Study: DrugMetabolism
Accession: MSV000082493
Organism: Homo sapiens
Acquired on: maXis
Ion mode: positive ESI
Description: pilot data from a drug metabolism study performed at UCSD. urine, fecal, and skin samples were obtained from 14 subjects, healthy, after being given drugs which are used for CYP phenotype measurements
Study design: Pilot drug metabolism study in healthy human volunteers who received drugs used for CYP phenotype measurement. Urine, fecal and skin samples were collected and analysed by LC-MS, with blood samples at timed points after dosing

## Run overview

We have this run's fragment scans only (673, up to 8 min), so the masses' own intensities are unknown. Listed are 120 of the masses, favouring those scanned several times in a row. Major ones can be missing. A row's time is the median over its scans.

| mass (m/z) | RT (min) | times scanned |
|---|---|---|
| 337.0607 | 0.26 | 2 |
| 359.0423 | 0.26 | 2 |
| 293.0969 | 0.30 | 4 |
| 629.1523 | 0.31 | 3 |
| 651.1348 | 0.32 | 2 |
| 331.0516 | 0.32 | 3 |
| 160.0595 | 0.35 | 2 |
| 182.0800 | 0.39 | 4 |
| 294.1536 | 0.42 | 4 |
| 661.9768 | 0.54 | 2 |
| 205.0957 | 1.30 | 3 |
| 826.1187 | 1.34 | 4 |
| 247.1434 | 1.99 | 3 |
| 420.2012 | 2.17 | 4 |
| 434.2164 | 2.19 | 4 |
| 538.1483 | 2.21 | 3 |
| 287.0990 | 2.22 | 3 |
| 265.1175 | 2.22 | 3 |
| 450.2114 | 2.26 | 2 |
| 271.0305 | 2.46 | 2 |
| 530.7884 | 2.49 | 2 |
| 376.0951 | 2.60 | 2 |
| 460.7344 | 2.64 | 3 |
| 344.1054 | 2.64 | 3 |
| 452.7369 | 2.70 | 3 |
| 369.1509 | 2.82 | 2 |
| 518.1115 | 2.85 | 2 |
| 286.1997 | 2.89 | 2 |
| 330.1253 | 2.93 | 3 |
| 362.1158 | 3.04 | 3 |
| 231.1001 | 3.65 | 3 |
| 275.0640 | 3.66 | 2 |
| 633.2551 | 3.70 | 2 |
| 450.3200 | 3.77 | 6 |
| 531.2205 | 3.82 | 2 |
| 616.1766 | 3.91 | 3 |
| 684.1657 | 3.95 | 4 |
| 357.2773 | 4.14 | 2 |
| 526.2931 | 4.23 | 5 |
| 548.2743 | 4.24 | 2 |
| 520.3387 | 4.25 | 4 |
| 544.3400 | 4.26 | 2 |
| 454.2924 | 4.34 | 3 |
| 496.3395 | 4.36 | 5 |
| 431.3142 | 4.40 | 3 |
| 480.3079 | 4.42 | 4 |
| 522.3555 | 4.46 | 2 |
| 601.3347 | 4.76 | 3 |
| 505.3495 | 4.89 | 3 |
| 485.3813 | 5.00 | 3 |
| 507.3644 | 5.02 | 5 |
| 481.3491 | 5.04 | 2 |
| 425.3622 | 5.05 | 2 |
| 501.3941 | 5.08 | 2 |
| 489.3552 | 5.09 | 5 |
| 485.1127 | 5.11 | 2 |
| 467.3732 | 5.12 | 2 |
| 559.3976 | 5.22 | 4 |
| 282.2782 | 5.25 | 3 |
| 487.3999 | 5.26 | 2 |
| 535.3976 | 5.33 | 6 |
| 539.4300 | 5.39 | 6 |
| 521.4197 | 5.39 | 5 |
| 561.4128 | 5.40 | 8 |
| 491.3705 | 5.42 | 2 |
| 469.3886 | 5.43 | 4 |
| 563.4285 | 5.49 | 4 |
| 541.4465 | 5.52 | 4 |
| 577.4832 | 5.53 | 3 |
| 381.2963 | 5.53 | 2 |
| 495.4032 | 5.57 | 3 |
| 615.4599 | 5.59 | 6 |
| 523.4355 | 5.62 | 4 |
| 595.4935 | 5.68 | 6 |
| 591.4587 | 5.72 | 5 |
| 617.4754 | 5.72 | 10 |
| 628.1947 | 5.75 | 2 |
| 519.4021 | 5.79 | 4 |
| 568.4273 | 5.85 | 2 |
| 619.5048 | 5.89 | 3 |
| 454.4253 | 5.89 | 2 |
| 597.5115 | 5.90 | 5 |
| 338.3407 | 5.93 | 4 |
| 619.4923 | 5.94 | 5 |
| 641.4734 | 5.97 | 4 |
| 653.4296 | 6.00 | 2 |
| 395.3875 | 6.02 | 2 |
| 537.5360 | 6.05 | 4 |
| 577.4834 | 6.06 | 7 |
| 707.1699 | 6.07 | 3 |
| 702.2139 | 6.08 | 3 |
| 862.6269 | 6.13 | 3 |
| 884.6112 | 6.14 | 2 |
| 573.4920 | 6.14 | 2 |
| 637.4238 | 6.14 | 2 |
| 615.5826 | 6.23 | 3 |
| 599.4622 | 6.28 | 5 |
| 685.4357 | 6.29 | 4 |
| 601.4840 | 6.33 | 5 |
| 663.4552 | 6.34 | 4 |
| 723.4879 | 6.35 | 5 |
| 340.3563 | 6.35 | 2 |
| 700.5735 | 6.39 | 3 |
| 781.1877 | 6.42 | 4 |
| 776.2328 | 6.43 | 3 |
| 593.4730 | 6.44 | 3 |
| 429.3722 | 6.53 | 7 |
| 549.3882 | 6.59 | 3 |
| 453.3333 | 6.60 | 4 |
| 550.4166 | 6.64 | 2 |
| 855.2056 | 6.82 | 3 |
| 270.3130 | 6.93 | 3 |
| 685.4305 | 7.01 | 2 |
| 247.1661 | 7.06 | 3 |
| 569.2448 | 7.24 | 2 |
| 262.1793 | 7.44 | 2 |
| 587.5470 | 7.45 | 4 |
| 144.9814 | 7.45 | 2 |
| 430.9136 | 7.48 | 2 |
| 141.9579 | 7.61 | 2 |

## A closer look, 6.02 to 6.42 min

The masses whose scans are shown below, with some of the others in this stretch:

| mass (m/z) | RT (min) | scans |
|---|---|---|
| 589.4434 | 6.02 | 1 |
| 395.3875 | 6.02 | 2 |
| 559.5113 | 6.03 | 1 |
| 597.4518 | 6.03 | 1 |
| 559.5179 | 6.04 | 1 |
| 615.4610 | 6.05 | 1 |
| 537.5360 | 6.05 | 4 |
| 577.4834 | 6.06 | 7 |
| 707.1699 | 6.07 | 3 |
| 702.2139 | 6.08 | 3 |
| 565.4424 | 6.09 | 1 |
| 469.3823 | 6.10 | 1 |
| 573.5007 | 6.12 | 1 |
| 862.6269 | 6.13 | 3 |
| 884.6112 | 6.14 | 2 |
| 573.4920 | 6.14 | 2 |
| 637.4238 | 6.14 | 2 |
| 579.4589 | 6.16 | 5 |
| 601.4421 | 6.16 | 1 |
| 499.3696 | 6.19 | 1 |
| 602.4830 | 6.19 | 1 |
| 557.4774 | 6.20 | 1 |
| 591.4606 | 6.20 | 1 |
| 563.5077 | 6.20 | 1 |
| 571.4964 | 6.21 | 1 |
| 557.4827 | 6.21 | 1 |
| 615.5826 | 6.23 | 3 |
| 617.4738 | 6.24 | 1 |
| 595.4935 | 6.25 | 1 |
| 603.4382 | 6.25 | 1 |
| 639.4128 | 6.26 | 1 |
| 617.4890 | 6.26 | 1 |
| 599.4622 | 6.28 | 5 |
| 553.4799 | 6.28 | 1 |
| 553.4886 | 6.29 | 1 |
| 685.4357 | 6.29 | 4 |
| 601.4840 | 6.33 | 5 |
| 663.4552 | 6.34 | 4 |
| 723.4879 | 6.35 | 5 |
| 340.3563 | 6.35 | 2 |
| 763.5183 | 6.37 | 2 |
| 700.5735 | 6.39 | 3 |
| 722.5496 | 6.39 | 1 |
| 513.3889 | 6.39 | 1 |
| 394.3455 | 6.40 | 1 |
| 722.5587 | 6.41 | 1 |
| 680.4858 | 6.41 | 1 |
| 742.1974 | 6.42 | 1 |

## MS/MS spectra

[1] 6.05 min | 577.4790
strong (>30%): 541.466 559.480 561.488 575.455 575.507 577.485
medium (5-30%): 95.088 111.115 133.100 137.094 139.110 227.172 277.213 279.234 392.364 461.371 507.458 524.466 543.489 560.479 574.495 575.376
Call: Ion formula probably C36H65O5+.

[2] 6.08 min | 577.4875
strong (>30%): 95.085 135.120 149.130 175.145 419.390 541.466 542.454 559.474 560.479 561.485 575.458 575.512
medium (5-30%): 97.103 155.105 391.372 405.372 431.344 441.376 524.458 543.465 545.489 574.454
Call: Neutral losses: H2O to 559.474, 2 H2O to 541.466. Small ions: 95.085 C7H11+.

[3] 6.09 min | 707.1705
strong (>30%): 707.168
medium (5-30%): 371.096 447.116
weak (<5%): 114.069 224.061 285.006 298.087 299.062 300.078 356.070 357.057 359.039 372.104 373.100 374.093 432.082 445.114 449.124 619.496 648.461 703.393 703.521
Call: Formula candidates: C22H35N4O22+ 0.09.

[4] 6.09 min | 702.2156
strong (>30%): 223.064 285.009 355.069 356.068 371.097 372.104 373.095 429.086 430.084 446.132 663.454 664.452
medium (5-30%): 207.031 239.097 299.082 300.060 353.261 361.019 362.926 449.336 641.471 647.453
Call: Reads as siloxane background ion. A better scan would help confirm this.

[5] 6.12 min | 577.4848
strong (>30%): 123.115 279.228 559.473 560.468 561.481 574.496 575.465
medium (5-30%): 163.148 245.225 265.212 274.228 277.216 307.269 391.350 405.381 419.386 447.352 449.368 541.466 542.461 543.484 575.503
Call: Ion formula probably C36H65O5+. A better scan would help confirm this. Some main peaks are unassigned, so the spectrum may be mixed.

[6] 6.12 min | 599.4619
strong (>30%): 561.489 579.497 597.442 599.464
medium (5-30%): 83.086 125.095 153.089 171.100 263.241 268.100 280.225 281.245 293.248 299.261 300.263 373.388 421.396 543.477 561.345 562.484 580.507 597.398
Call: Ion formula probably C36H64NaO5+. This ion alone may not settle the call.

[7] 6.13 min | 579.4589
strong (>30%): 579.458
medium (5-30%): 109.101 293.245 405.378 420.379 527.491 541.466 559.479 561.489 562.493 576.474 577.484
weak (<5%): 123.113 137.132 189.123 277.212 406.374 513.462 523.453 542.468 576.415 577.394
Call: Small ions: 137.132 C10H17+, 109.101 C8H13+.

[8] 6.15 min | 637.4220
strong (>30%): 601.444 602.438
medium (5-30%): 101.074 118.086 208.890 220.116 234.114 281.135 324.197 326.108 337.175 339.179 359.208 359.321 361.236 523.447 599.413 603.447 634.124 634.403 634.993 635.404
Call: Neutral losses: HCl to 601.444. Small ions: 118.086 C5H12NO2+.

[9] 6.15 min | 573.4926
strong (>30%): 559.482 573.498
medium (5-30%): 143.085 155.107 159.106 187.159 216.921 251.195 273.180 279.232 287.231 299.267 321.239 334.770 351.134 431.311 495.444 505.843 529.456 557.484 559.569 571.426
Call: Neutral losses: C6H6 to 495.444. Small ions: 155.107 C9H15O2+, 143.085 C11H11+.

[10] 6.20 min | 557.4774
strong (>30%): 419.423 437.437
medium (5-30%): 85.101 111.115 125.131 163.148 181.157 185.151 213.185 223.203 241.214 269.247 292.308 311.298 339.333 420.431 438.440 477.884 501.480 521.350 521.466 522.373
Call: Small ions: 163.148 C12H19+, 125.131 C9H17+, 85.101 C6H13+. Formula candidates: C33H65O6+ 0.44.

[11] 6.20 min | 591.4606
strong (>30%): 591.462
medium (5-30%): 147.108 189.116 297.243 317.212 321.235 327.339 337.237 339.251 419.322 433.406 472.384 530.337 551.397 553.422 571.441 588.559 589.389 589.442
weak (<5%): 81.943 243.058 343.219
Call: Ion formula probably C36H63O6+.

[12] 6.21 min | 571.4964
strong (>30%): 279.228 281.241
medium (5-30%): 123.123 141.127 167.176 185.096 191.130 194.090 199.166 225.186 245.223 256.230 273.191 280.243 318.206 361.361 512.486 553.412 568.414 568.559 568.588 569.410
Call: Small ions: 141.127 C9H17O+.

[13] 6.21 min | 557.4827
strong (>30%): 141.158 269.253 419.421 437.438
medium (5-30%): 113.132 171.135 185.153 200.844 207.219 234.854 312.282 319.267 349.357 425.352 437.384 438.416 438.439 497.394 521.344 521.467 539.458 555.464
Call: Small ions: 113.132 C8H17+.

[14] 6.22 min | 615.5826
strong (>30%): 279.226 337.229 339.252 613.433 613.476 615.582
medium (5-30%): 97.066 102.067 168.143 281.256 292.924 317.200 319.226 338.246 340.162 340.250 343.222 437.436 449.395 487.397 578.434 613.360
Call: Ion formula probably C38H76N2NaO2+. This ion alone may not settle the call. Some main peaks are unassigned, so the spectrum may be mixed.

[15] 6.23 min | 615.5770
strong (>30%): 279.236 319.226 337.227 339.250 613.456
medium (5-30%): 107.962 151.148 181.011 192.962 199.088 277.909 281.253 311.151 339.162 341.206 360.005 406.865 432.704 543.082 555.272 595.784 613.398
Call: Ion formula probably C38H76N2NaO2+. This ion alone may not settle the call. Some main peaks are unassigned, so the spectrum may be mixed.

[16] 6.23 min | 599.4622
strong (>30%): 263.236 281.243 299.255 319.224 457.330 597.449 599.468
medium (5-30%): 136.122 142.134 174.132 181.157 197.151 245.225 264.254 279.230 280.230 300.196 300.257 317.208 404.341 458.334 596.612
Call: Ion formula probably C38H63O5+. A better scan would help confirm this.

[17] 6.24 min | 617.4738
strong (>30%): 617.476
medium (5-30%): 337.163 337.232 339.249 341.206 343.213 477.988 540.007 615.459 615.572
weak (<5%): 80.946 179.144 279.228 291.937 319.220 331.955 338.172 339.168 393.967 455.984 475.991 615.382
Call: Ion formula probably C38H65O6+. This ion alone may not settle the call.

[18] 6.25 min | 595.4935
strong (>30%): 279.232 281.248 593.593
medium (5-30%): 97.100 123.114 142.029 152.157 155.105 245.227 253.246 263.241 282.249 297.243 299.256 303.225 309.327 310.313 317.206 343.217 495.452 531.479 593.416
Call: Ion formula probably C36H67O6+. The call may need more than this one scan.
Assigned peaks: 531.479: C35H63O3+ | 495.452: C35H59O+ | 299.256: C18H35O3+ | 297.243: C18H33O3+ | 281.248: C18H33O2+ | 279.232: C18H31O2+ | 245.227: C18H29+ | 155.105: C9H15O2+ | 97.100: C7H13+

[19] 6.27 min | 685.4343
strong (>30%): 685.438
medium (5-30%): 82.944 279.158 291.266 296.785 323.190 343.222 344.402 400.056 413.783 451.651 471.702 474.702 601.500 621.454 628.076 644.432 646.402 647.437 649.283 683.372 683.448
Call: Composition C42H63NaO4P+; not identified further. This ion alone may not settle the call.

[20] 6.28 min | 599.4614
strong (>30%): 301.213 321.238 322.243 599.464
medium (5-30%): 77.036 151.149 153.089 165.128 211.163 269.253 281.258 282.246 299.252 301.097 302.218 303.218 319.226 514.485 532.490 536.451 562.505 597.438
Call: Ion formula probably C38H63O5+. A better scan would help confirm this.

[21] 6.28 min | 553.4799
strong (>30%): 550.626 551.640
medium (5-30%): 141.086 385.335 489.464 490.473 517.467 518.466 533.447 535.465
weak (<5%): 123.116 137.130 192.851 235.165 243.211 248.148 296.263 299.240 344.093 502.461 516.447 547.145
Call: Ion formula probably C34H65O5+. Some main peaks are unassigned, so the spectrum may be mixed.

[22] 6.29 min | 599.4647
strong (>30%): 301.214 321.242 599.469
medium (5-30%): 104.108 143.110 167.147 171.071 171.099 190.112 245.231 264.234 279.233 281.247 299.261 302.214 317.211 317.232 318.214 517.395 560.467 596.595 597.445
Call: Ion formula probably C38H63O5+.

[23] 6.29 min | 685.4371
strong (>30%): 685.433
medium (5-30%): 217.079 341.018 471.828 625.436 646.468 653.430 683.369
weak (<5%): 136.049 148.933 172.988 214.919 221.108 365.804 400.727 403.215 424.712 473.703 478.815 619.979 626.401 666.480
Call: Ion formula probably C42H63NaO4P+. This ion alone may not settle the call.

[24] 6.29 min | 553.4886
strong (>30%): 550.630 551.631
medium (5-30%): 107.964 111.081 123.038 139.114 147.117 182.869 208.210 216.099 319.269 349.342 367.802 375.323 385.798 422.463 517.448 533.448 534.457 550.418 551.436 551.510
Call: Small ions: 147.117 C11H15+, 111.081 C7H11O+.

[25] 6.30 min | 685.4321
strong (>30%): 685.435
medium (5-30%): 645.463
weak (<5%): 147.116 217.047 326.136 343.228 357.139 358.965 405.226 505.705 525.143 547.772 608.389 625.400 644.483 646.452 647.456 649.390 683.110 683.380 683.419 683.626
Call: Composition C42H63NaO4P+; not identified further. This ion alone may not settle the call.

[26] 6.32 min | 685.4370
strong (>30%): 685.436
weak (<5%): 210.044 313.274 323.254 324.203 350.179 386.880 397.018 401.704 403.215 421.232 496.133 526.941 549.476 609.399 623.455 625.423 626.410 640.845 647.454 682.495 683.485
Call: Ion formula probably C42H63NaO4P+. This ion alone may not settle the call.

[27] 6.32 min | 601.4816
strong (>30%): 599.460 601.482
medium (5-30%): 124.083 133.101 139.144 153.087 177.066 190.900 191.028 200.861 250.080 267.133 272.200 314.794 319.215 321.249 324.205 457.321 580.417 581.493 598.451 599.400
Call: Ion formula probably C36H66NaO5+. This ion alone may not settle the call.

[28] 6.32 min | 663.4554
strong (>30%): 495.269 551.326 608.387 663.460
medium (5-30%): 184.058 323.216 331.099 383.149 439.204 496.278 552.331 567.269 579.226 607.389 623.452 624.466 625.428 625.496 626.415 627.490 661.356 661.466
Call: Neutral losses: C4H8 to 607.389.

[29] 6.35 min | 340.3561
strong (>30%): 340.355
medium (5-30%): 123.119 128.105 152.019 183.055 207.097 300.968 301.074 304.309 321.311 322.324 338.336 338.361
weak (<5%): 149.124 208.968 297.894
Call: Ion formula probably C22H46NO+. A better scan would help confirm this.

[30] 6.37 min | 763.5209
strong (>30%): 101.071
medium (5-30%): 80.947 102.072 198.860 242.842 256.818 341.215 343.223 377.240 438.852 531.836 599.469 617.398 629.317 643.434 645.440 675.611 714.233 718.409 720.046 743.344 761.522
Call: Ion formula probably C42H77NaO8P+. This ion alone may not settle the call. Some main peaks are unassigned, so the spectrum may be mixed.

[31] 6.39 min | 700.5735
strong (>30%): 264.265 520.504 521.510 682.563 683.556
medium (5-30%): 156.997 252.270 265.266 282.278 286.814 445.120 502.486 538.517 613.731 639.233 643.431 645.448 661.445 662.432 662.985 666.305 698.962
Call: Ion formula probably C40H78NO8+.

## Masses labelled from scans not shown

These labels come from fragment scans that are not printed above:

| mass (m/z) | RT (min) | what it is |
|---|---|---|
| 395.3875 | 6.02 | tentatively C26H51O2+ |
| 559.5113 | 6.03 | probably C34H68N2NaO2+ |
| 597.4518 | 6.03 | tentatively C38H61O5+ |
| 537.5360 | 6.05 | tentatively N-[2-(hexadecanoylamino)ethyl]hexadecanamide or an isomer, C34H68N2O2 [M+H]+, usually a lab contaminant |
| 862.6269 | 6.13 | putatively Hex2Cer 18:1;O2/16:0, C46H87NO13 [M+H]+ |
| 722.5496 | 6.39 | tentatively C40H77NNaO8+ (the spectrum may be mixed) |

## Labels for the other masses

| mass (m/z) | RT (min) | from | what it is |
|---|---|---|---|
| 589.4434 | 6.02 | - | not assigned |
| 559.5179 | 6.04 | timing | probably [M+Na]+ of the molecule that gives 537.5360 (tentatively N-[2-(hexadecanoylamino)ethyl]hexadecanamide or an isomer), usually a lab contaminant |
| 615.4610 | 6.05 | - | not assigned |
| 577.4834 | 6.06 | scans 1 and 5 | tentatively C36H65O5+ |
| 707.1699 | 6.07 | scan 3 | not assigned |
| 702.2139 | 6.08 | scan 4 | probably a siloxane background ion |
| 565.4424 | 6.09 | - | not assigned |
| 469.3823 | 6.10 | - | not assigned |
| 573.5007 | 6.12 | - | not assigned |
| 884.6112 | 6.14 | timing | probably [M+Na]+ of the molecule that gives 862.6269 (putatively Hex2Cer 18:1;O2/16:0) |
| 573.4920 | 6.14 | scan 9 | not assigned |
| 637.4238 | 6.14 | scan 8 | not assigned |
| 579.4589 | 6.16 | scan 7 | not assigned |
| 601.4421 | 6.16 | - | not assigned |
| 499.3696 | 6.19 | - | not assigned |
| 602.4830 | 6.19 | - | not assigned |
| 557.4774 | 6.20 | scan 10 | not assigned |
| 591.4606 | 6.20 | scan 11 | tentatively C36H63O6+ |
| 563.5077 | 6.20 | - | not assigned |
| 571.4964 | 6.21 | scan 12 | not assigned |
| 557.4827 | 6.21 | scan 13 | not assigned |
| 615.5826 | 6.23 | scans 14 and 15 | tentatively C38H76N2NaO2+ (the spectrum may be mixed) |
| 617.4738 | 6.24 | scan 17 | tentatively C38H65O6+ |
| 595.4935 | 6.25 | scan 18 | tentatively C36H67O6+ |
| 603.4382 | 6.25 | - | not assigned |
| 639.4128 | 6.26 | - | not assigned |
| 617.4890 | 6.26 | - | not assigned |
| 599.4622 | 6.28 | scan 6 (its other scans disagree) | tentatively C36H64NaO5+ |
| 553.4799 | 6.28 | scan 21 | tentatively C34H65O5+ (the spectrum may be mixed) |
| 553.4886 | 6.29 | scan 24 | not assigned |
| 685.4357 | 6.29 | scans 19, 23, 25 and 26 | probably C42H63NaO4P+ |
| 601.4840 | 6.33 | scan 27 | tentatively C36H66NaO5+ |
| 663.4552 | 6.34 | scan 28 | not assigned |
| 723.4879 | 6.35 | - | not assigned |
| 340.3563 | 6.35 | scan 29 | tentatively C22H46NO+ |
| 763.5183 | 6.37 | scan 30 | tentatively C42H77NaO8P+ (the spectrum may be mixed) |
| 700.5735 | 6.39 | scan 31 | tentatively C40H78NO8+ |
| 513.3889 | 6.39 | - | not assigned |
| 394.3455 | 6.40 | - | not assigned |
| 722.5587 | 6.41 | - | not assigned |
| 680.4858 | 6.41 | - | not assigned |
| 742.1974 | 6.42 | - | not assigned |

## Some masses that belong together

- At 6.05 min, 2 masses probably come from one molecule, tentatively N-[2-(hexadecanoylamino)ethyl]hexadecanamide or an isomer (C34H68N2O2), usually a lab contaminant: 537.5360 [M+H]+ and 559.5179 [M+Na]+.
- At 6.13 min, 2 masses probably come from one molecule, putatively Hex2Cer 18:1;O2/16:0 (C46H87NO13): 862.6269 [M+H]+ and 884.6112 [M+Na]+.